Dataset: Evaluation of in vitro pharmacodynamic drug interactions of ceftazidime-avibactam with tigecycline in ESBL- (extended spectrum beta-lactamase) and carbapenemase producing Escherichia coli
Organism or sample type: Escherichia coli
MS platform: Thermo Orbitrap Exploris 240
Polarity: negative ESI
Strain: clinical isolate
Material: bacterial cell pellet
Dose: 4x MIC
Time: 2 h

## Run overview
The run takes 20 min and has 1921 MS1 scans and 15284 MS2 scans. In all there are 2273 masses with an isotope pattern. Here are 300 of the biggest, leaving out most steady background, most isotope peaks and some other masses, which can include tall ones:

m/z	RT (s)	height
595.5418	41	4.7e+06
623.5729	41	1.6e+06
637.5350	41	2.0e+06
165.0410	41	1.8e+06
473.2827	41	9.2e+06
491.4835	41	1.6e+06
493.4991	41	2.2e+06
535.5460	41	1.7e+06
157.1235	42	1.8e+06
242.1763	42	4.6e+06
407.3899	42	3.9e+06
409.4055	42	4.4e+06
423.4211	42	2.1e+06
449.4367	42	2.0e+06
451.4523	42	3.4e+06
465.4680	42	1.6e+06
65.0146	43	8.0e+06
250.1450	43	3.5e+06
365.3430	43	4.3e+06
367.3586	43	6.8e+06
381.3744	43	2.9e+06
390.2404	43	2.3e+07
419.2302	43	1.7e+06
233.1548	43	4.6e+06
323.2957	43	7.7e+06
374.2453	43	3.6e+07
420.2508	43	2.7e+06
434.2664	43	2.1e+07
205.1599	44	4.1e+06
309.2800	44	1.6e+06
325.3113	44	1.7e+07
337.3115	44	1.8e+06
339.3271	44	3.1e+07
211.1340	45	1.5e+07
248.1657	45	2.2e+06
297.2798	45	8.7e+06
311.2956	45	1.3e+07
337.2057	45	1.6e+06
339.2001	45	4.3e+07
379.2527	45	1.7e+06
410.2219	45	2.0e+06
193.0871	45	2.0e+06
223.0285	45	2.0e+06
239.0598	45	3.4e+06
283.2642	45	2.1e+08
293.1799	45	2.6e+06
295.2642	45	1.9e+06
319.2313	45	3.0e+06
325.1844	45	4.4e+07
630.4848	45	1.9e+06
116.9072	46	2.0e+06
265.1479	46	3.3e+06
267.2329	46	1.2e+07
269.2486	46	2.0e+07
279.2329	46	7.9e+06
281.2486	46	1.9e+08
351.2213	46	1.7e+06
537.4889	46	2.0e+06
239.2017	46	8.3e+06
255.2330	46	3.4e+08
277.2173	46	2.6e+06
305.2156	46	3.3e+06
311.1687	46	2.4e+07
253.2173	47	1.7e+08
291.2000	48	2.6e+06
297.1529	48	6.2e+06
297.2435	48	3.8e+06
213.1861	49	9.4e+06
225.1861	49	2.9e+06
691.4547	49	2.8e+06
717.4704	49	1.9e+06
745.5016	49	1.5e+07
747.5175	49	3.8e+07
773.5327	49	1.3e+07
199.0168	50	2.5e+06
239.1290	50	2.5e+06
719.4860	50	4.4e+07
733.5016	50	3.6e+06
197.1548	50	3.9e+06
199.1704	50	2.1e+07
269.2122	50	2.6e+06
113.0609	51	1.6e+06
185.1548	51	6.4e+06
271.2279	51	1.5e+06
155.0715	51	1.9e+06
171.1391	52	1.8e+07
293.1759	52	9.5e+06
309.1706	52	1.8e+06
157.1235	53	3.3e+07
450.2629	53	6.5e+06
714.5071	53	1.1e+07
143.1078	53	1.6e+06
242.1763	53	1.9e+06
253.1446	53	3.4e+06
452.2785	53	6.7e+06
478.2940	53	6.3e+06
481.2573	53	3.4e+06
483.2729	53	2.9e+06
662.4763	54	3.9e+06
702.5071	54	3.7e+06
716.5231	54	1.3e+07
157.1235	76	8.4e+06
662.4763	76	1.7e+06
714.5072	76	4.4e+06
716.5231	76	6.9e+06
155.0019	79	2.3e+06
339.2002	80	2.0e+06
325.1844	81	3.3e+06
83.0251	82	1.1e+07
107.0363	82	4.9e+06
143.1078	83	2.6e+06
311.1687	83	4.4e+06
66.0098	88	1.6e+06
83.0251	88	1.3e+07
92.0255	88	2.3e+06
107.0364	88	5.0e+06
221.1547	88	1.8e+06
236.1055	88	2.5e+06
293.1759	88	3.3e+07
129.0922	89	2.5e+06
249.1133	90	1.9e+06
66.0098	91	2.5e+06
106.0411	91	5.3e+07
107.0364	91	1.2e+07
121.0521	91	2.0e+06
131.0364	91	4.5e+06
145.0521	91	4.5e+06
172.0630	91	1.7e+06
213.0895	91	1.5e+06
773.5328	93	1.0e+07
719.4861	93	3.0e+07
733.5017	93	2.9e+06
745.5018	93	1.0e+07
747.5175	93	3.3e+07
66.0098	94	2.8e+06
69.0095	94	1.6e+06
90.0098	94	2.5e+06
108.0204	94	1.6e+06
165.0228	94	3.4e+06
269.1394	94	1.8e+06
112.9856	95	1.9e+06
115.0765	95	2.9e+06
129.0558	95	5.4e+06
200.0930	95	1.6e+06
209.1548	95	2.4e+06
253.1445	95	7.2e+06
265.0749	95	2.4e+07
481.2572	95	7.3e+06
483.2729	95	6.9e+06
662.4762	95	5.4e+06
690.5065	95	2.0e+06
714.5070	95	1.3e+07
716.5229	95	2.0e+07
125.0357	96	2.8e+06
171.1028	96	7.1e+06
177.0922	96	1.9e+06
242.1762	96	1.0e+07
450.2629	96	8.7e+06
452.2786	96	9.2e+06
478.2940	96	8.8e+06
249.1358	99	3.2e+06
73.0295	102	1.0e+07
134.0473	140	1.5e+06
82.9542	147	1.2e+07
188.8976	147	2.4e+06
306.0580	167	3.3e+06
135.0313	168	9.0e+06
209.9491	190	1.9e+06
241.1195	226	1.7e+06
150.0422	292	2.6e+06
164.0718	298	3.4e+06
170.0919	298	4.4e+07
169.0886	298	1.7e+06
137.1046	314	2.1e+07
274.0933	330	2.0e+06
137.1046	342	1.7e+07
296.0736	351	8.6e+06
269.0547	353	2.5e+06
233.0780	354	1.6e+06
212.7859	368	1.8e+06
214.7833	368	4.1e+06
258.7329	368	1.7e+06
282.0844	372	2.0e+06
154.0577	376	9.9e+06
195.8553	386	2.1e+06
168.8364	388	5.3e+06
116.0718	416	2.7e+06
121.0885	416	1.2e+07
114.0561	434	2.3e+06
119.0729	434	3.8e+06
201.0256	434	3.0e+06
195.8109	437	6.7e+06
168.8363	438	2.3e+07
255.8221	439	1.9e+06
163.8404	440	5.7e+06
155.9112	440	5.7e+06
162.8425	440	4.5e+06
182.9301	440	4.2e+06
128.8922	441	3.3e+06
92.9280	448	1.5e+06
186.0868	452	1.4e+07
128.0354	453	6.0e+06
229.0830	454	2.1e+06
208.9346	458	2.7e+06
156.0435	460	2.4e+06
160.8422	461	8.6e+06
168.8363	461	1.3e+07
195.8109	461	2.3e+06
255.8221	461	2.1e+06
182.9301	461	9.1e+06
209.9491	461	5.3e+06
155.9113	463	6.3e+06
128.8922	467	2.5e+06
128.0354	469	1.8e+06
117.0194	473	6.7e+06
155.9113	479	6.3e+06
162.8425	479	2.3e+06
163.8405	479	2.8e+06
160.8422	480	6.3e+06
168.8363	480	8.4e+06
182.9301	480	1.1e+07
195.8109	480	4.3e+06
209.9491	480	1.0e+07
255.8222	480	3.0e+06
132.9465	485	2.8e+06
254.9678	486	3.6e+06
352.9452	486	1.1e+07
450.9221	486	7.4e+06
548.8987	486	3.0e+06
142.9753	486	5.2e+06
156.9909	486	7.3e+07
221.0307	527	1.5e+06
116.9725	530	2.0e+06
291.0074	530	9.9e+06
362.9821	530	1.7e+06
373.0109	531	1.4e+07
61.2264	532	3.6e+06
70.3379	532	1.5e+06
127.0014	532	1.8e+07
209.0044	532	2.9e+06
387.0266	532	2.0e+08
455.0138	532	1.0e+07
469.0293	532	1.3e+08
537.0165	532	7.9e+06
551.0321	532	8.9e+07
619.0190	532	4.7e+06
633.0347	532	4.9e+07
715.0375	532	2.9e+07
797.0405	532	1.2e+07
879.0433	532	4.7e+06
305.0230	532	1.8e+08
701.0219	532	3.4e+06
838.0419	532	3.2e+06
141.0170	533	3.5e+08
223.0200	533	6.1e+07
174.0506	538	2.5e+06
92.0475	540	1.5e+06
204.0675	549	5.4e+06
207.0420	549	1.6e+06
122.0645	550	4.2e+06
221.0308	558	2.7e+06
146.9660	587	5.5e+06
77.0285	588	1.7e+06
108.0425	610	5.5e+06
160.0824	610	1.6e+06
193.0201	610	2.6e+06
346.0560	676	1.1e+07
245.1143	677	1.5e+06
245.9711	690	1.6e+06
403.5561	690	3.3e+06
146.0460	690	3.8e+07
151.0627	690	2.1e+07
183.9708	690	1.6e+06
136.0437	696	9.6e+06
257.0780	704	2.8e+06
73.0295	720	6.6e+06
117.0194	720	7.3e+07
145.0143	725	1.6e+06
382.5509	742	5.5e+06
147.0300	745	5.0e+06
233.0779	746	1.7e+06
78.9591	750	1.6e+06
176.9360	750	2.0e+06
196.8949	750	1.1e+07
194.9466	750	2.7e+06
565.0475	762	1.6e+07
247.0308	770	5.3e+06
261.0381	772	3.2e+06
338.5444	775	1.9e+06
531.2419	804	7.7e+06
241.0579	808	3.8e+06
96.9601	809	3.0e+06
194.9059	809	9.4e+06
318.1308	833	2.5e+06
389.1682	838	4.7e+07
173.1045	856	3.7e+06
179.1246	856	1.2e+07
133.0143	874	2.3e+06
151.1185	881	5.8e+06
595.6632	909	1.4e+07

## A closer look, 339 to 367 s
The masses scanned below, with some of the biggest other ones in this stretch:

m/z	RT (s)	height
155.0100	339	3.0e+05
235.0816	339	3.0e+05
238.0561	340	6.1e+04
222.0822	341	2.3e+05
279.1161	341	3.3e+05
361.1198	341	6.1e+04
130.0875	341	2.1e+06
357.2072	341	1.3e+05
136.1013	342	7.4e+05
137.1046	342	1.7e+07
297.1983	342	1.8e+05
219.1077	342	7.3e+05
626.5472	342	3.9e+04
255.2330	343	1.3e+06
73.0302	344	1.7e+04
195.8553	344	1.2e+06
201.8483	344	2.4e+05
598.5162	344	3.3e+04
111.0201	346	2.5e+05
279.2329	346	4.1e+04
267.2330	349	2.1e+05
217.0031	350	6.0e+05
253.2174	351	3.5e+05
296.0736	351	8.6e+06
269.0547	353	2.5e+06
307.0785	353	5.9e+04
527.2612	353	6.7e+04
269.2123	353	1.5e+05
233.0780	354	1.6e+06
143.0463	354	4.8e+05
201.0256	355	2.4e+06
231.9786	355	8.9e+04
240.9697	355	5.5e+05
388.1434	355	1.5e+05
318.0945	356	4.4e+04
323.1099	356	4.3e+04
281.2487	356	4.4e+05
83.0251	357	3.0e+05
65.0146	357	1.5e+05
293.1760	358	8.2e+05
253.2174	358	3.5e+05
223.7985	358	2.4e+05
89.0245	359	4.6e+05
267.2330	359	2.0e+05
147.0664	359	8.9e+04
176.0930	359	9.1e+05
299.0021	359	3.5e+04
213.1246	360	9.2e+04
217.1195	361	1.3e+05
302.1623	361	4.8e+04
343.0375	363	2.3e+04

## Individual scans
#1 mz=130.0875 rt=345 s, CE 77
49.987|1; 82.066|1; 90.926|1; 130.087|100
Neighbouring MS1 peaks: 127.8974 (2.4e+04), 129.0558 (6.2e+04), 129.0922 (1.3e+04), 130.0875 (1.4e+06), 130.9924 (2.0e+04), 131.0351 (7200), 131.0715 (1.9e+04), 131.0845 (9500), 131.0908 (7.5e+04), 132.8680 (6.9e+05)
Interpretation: Composition C6H12NO2-; not identified further.

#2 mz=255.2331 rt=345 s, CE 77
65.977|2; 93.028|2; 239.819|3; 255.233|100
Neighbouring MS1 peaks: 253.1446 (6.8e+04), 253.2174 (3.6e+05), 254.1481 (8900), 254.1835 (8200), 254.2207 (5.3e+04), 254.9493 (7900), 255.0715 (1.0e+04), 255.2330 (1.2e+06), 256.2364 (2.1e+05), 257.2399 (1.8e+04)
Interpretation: Composition C16H31O2-; not identified further.

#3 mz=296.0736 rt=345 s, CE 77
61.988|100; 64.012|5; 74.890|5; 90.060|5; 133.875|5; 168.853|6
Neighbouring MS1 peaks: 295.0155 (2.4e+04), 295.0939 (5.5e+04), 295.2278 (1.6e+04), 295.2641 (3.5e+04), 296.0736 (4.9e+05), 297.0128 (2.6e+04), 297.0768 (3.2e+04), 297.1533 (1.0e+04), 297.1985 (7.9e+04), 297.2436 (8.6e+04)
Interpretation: Ranked ion formulas (unconfirmed): C8H14N3O9-, score 0.27. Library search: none.

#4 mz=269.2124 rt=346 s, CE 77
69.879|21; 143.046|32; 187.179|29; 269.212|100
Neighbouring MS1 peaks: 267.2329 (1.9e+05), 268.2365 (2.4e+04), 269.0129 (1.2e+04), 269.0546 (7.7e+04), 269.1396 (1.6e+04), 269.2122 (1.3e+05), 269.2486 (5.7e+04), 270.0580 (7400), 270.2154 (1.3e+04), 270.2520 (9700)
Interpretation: Composition C16H29O3-; not identified further. This scan alone may not settle the call. The spectrum may be mixed.

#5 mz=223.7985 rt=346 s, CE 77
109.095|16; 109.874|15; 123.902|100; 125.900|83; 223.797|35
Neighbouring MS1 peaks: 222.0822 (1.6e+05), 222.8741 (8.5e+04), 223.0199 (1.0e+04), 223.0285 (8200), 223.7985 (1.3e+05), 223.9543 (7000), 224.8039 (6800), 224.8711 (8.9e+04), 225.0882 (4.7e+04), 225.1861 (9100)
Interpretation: Likely inorganic or metal-containing ion. (p = 0.65)

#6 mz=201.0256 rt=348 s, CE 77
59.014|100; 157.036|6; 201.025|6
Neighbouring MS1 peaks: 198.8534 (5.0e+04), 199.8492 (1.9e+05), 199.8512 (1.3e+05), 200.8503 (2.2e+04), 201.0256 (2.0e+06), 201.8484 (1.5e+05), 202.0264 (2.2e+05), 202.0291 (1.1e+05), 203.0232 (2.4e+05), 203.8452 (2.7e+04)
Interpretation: Ranked ion formulas (unconfirmed): C5H13O4S2-, score 0.20. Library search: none.

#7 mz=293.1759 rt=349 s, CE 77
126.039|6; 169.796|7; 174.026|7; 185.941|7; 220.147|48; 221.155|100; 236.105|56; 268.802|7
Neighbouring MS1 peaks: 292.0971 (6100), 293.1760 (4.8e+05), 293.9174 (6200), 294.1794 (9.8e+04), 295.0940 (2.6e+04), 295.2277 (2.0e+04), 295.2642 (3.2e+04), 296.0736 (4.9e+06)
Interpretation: Ranked ion formulas (unconfirmed): C17H25O4-, score 0.88. If right, neutral C15H22O2, [M+CH3COO]-. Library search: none.

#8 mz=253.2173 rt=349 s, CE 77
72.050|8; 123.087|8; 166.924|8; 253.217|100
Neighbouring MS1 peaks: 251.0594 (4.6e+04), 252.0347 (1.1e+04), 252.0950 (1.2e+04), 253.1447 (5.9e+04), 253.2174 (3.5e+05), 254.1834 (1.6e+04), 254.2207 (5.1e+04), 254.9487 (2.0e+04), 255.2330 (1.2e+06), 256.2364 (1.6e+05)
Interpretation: Composition C16H29O2-; not identified further.

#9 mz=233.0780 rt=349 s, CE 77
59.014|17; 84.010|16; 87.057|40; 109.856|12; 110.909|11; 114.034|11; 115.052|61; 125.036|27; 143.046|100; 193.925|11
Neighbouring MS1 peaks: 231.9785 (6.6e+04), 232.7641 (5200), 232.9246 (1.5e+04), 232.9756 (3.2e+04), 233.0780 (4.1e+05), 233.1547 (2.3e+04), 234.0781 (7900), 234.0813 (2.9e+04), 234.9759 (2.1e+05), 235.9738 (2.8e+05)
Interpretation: Tentatively O=CNCC(=O)NC1OC(CO)C(O)C1O (C8H14N2O6, [M-H]-). (p = 0.51).
Structure candidates for C8H14N2O6 [M-H]-, most likely first: O=CNCC(=O)NC1OC(CO)C(O)C1O: 51%; NC(=O)CN(C=O)C1OC(CO)C(O)C1O: 3%; O=CNCC(=O)NC1OCC(O)C(O)C1O (in silico): 3%; something else: 43%
Peak formulas, by exact mass: 59.014 C2H3O2- loss of C6H10N2O4; 84.010 C3H2NO2- loss of C5H11NO4; 87.057 C3H7N2O- loss of C5H6O5; 115.052 C4H7N2O2- loss of C4H6O4; 125.036 C5H5N2O2- loss of C3H8O4; 143.046 C5H7N2O3- loss of C3H6O3

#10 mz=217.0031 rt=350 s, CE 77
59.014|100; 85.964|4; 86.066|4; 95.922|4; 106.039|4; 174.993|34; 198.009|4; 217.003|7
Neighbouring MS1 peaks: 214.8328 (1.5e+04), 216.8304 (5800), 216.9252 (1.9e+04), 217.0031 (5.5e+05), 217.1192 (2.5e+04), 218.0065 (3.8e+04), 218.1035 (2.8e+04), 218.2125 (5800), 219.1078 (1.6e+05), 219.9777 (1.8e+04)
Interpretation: Ion formula probably C4H9O8S-. This ion alone may not settle the call. (p = 0.52).
Peak formulas, by exact mass: 59.014 C2H3O2- loss of C2H6O6S; 217.003 C4H9O8S- (precursor)

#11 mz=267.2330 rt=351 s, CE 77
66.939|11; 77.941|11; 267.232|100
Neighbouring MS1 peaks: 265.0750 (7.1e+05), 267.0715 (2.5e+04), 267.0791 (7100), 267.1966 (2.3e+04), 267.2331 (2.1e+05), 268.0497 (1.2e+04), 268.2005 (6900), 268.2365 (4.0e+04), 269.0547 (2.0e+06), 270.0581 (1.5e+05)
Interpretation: Composition C17H31O2-; not identified further. This scan alone may not settle the call.

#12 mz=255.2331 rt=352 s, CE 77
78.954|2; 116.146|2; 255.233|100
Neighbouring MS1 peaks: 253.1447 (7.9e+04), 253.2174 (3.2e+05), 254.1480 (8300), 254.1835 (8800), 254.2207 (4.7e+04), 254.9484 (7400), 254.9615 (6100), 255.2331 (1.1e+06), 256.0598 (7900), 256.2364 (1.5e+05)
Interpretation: Composition C16H31O2-; not identified further. This scan alone may not settle the call.

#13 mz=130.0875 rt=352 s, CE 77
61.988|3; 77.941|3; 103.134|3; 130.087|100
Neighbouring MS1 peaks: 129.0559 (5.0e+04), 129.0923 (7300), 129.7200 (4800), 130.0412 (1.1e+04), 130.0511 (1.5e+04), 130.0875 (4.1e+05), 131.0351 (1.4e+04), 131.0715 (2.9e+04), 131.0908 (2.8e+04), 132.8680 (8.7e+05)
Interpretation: Composition C6H12NO2-; not identified further.

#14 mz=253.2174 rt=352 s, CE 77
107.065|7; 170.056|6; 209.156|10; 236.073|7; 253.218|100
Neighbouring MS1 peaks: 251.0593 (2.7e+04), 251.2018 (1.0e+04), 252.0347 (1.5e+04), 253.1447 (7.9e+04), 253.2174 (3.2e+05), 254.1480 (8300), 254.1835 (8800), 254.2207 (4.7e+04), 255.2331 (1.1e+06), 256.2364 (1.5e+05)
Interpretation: Likely formula C16H30O2 ([M-H]-, ion C16H29O2-).

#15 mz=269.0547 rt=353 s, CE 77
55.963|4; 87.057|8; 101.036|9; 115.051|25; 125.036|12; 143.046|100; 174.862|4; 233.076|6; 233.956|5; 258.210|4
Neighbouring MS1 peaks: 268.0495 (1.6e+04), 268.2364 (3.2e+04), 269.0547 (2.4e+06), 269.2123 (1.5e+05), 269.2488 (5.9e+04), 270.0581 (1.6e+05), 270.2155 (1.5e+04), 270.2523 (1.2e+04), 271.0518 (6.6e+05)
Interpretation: Appears at about the same time as scan 9, and the two masses fit one molecule, C8H14N2O6, as [M-H]- there and [M+Cl]- here. That would make the ion C8H14ClN2O6-.
Structure candidates for C8H14N2O6 [M+Cl]-, most likely first: O=CNCC(=O)NC1OC(CO)C(O)C1O: 25%; O=CNCC(=O)NC1OCC(O)C(O)C1O (in silico): 10%; NC(=O)CN(C=O)C1OC(CO)C(O)C1O: 6%; something else: 59%
Peak formulas, by exact mass: 87.057 C3H7N2O- loss of C5H7ClO5; 101.036 C3H5N2O2- loss of C5H9ClO4; 115.051 C4H7N2O2- loss of C4H7ClO4; 125.036 C5H5N2O2-; 143.046 C5H7N2O3- loss of C3H7ClO3

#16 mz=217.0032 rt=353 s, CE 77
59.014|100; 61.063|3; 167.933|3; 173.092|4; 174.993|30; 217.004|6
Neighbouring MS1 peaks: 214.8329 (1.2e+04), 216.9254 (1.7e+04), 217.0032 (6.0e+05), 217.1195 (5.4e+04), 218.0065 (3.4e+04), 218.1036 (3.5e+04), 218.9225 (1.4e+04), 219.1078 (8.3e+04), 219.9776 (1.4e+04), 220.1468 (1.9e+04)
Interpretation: Ion formula probably C4H9O8S-. This ion alone may not settle the call. (p = 0.60).
Peak formulas, by exact mass: 59.014 C2H3O2- loss of C2H6O6S; 217.004 C4H9O8S- (precursor)

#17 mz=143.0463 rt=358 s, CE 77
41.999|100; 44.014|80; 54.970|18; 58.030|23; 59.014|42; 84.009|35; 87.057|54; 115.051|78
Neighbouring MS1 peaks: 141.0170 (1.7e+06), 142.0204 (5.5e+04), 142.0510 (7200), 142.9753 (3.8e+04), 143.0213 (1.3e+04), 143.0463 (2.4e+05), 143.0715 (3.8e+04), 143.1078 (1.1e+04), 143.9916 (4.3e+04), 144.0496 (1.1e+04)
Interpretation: Appears at about the same time as scan 9, which has this ion among its fragments, so it may be a piece broken off in the ion source. Without that clue: Composition C5H7N2O3-; not identified further. (p = 1.00).
Peak formulas, by exact mass: 41.999 CNO- loss of C4H7NO2; 44.014 CH2NO- loss of C4H5NO2; 58.030 C2H4NO- loss of C3H3NO2; 59.014 C2H3O2- loss of C3H4N2O; 84.009 C3H2NO2- loss of C2H5NO; 87.057 C3H7N2O- loss of C2O2; 115.051 C4H7N2O2- loss of CO

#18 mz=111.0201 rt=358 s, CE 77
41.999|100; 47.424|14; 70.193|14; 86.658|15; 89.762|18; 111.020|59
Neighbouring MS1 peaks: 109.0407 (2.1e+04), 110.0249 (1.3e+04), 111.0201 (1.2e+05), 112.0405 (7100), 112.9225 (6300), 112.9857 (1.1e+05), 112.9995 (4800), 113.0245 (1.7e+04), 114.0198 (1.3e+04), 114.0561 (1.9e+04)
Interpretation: Composition C4H3N2O2-; not identified further. This scan alone may not settle the call. (p = 0.98).
Peak formulas, by exact mass: 41.999 CNO- loss of C3H3NO; 111.020 C4H3N2O2- (precursor)

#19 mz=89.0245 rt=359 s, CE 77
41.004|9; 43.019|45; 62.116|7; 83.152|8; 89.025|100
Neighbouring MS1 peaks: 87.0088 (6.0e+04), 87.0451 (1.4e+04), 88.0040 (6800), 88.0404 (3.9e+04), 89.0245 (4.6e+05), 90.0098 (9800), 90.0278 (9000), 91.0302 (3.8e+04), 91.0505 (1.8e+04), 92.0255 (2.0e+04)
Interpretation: Composition C3H5O3-; not identified further. (p = 1.00).
Peak formulas, by exact mass: 41.004 C2HO- loss of CH4O2; 43.019 C2H3O- loss of CH2O2; 89.025 C3H5O3- (precursor)

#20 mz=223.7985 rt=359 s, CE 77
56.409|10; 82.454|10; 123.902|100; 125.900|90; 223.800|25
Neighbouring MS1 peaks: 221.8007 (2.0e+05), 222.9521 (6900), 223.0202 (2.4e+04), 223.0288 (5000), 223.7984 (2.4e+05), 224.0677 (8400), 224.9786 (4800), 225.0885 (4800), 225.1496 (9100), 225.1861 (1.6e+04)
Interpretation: Likely inorganic or metal-containing ion. This scan alone may not settle the call. (p = 0.78)

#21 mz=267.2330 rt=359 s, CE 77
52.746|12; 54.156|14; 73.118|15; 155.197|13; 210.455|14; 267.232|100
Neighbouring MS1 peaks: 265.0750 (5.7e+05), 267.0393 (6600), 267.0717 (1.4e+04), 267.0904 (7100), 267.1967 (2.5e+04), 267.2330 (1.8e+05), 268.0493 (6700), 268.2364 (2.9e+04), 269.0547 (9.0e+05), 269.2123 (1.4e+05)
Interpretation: Ion formula probably C17H31O2-. This scan alone may not settle the call.

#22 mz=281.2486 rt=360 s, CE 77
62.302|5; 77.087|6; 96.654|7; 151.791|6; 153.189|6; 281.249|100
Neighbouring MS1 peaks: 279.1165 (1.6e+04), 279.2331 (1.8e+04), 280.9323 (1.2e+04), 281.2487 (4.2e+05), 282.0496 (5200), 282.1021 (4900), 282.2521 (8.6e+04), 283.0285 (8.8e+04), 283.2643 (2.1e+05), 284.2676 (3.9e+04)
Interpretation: Composition C18H33O2-; not identified further. This scan alone may not settle the call.

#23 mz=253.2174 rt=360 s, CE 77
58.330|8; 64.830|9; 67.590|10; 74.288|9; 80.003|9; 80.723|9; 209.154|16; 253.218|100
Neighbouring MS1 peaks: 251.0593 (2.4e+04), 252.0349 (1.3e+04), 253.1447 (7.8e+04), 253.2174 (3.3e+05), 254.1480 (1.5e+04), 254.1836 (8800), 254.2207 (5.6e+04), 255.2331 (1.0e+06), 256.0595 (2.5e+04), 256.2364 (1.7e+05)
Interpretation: Composition C16H29O2-; not identified further. This scan alone may not settle the call.

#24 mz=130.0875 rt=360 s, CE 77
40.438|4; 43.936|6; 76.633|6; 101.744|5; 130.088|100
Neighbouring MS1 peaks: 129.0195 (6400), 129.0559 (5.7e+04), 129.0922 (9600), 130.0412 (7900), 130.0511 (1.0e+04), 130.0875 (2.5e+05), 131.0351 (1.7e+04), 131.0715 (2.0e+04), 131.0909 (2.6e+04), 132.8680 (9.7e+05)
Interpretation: Composition C6H12NO2-; not identified further. This scan alone may not settle the call.

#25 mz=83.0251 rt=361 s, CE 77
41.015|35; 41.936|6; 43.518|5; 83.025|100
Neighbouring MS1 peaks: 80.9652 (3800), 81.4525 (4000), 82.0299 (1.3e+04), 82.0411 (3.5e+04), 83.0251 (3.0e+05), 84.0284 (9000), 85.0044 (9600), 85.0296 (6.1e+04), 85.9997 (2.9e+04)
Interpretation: Likely formula C3H4N2O ([M-H]-, ion C3H3N2O-). This scan alone may not settle the call. (p = 0.73).
Structure candidates for C3H4N2O [M-H]-, most likely first: 1,3-Dihydroimidazol-2-one, O=c1[nH]cc[nH]1: 26%; Cyanoacetamide, N#CCC(N)=O: 3%; something else: 71%

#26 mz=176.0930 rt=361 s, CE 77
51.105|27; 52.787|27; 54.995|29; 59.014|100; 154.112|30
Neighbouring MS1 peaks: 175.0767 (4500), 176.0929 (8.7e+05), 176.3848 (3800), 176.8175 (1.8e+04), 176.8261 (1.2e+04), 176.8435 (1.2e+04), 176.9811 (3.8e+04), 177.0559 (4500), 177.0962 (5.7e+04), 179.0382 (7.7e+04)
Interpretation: Composition C7H14NO4-; not identified further. Some main peaks are unassigned, so the spectrum may be mixed.

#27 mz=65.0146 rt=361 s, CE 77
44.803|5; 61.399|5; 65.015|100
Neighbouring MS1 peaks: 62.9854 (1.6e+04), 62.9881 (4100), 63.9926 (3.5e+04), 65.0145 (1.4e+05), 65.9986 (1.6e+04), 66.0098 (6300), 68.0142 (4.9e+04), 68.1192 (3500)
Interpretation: Composition C3HN2-; not identified further. This scan alone may not settle the call.

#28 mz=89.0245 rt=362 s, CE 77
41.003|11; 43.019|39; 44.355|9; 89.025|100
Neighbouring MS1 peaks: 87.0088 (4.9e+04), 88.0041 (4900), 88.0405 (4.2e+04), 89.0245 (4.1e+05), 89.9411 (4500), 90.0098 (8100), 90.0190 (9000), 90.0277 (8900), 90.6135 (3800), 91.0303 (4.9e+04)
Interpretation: Composition C3H5O3-; not identified further. (p = 1.00).
Peak formulas, by exact mass: 41.003 C2HO- loss of CH4O2; 43.019 C2H3O- loss of CH2O2; 89.025 C3H5O3- (precursor)

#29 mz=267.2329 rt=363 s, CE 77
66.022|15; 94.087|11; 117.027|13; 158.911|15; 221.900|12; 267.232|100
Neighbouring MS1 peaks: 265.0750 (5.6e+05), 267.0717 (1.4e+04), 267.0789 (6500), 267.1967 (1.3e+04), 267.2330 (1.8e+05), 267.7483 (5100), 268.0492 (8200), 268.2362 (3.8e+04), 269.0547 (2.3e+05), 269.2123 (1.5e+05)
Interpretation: Ion formula probably C17H31O2-.

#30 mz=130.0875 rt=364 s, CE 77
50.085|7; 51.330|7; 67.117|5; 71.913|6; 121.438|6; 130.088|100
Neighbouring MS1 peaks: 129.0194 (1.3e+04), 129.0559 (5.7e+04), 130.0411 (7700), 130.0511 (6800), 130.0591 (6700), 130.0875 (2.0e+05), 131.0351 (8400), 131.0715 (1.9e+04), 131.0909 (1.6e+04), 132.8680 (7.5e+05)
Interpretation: Ion formula probably C6H12NO2-. This scan alone may not settle the call.

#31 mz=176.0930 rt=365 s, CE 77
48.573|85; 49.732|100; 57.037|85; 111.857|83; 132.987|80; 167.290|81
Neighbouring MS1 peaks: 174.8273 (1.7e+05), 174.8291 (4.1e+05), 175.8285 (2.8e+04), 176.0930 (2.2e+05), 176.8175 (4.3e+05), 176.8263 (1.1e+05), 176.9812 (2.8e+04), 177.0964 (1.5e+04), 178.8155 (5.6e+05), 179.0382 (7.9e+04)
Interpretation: Ion formula probably C7H14NO4-. Some main peaks are unassigned, so the spectrum may be mixed.

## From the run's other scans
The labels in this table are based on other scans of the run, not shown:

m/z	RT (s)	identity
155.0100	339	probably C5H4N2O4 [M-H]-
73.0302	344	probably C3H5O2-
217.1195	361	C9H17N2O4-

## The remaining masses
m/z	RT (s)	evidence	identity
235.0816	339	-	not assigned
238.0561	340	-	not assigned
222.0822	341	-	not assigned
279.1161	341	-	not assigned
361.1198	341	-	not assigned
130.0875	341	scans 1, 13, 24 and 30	probably C6H12NO2-
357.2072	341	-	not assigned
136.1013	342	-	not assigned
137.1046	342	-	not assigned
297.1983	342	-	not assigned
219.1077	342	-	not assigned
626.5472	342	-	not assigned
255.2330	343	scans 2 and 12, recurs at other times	probably C16H31O2- (perhaps background, or a peak's tail)
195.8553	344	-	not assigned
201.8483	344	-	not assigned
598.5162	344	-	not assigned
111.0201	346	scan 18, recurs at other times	probably C4H3N2O2- (perhaps background, or a peak's tail)
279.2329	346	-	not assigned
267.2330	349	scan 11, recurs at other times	probably C17H31O2- (perhaps background, or a peak's tail)
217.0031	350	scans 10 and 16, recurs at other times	tentatively C4H9O8S- (perhaps background, or a peak's tail)
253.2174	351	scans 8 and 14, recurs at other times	probably C16H30O2 [M-H]- (perhaps background, or a peak's tail)
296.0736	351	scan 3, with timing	probably [M+NO3]- of the molecule that gives 233.0780 (tentatively O=CNCC(=O)NC1OC(CO)C(O)C1O)
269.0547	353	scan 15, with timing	probably [M+Cl]- of the molecule that gives 233.0780 (tentatively O=CNCC(=O)NC1OC(CO)C(O)C1O)
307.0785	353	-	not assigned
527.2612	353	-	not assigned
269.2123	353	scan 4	probably C16H29O3- (the spectrum may be mixed)
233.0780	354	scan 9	tentatively O=CNCC(=O)NC1OC(CO)C(O)C1O, C8H14N2O6 [M-H]-
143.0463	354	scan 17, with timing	C5H7N2O3-, probably an in-source fragment of the molecule that gives 233.0780 (tentatively O=CNCC(=O)NC1OC(CO)C(O)C1O)
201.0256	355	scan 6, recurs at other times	not assigned (perhaps background, or a peak's tail)
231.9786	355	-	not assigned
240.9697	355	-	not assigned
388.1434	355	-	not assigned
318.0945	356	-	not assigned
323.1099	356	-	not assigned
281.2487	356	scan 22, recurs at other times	probably C18H33O2- (perhaps background, or a peak's tail)
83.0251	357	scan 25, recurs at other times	probably C3H4N2O [M-H]- (perhaps background, or a peak's tail)
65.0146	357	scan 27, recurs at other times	probably C3HN2- (perhaps background, or a peak's tail)
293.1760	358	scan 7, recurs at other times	not assigned (perhaps background, or a peak's tail)
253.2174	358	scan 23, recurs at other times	probably C16H29O2- (perhaps background, or a peak's tail)
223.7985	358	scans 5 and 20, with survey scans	probably an isotope peak of 221.8006
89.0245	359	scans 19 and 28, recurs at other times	C3H5O3- (perhaps background, or a peak's tail)
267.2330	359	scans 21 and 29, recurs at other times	tentatively C17H31O2- (perhaps background, or a peak's tail)
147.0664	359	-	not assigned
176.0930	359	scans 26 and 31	probably C7H14NO4- (the spectrum may be mixed)
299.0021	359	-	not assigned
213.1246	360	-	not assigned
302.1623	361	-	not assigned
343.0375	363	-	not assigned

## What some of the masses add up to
- At 354 s, 4 masses probably come from one molecule, tentatively O=CNCC(=O)NC1OC(CO)C(O)C1O (C8H14N2O6): 233.0780 [M-H]-, 269.0547 [M+Cl]-, 296.0736 [M+NO3]- and 143.0463 fragment.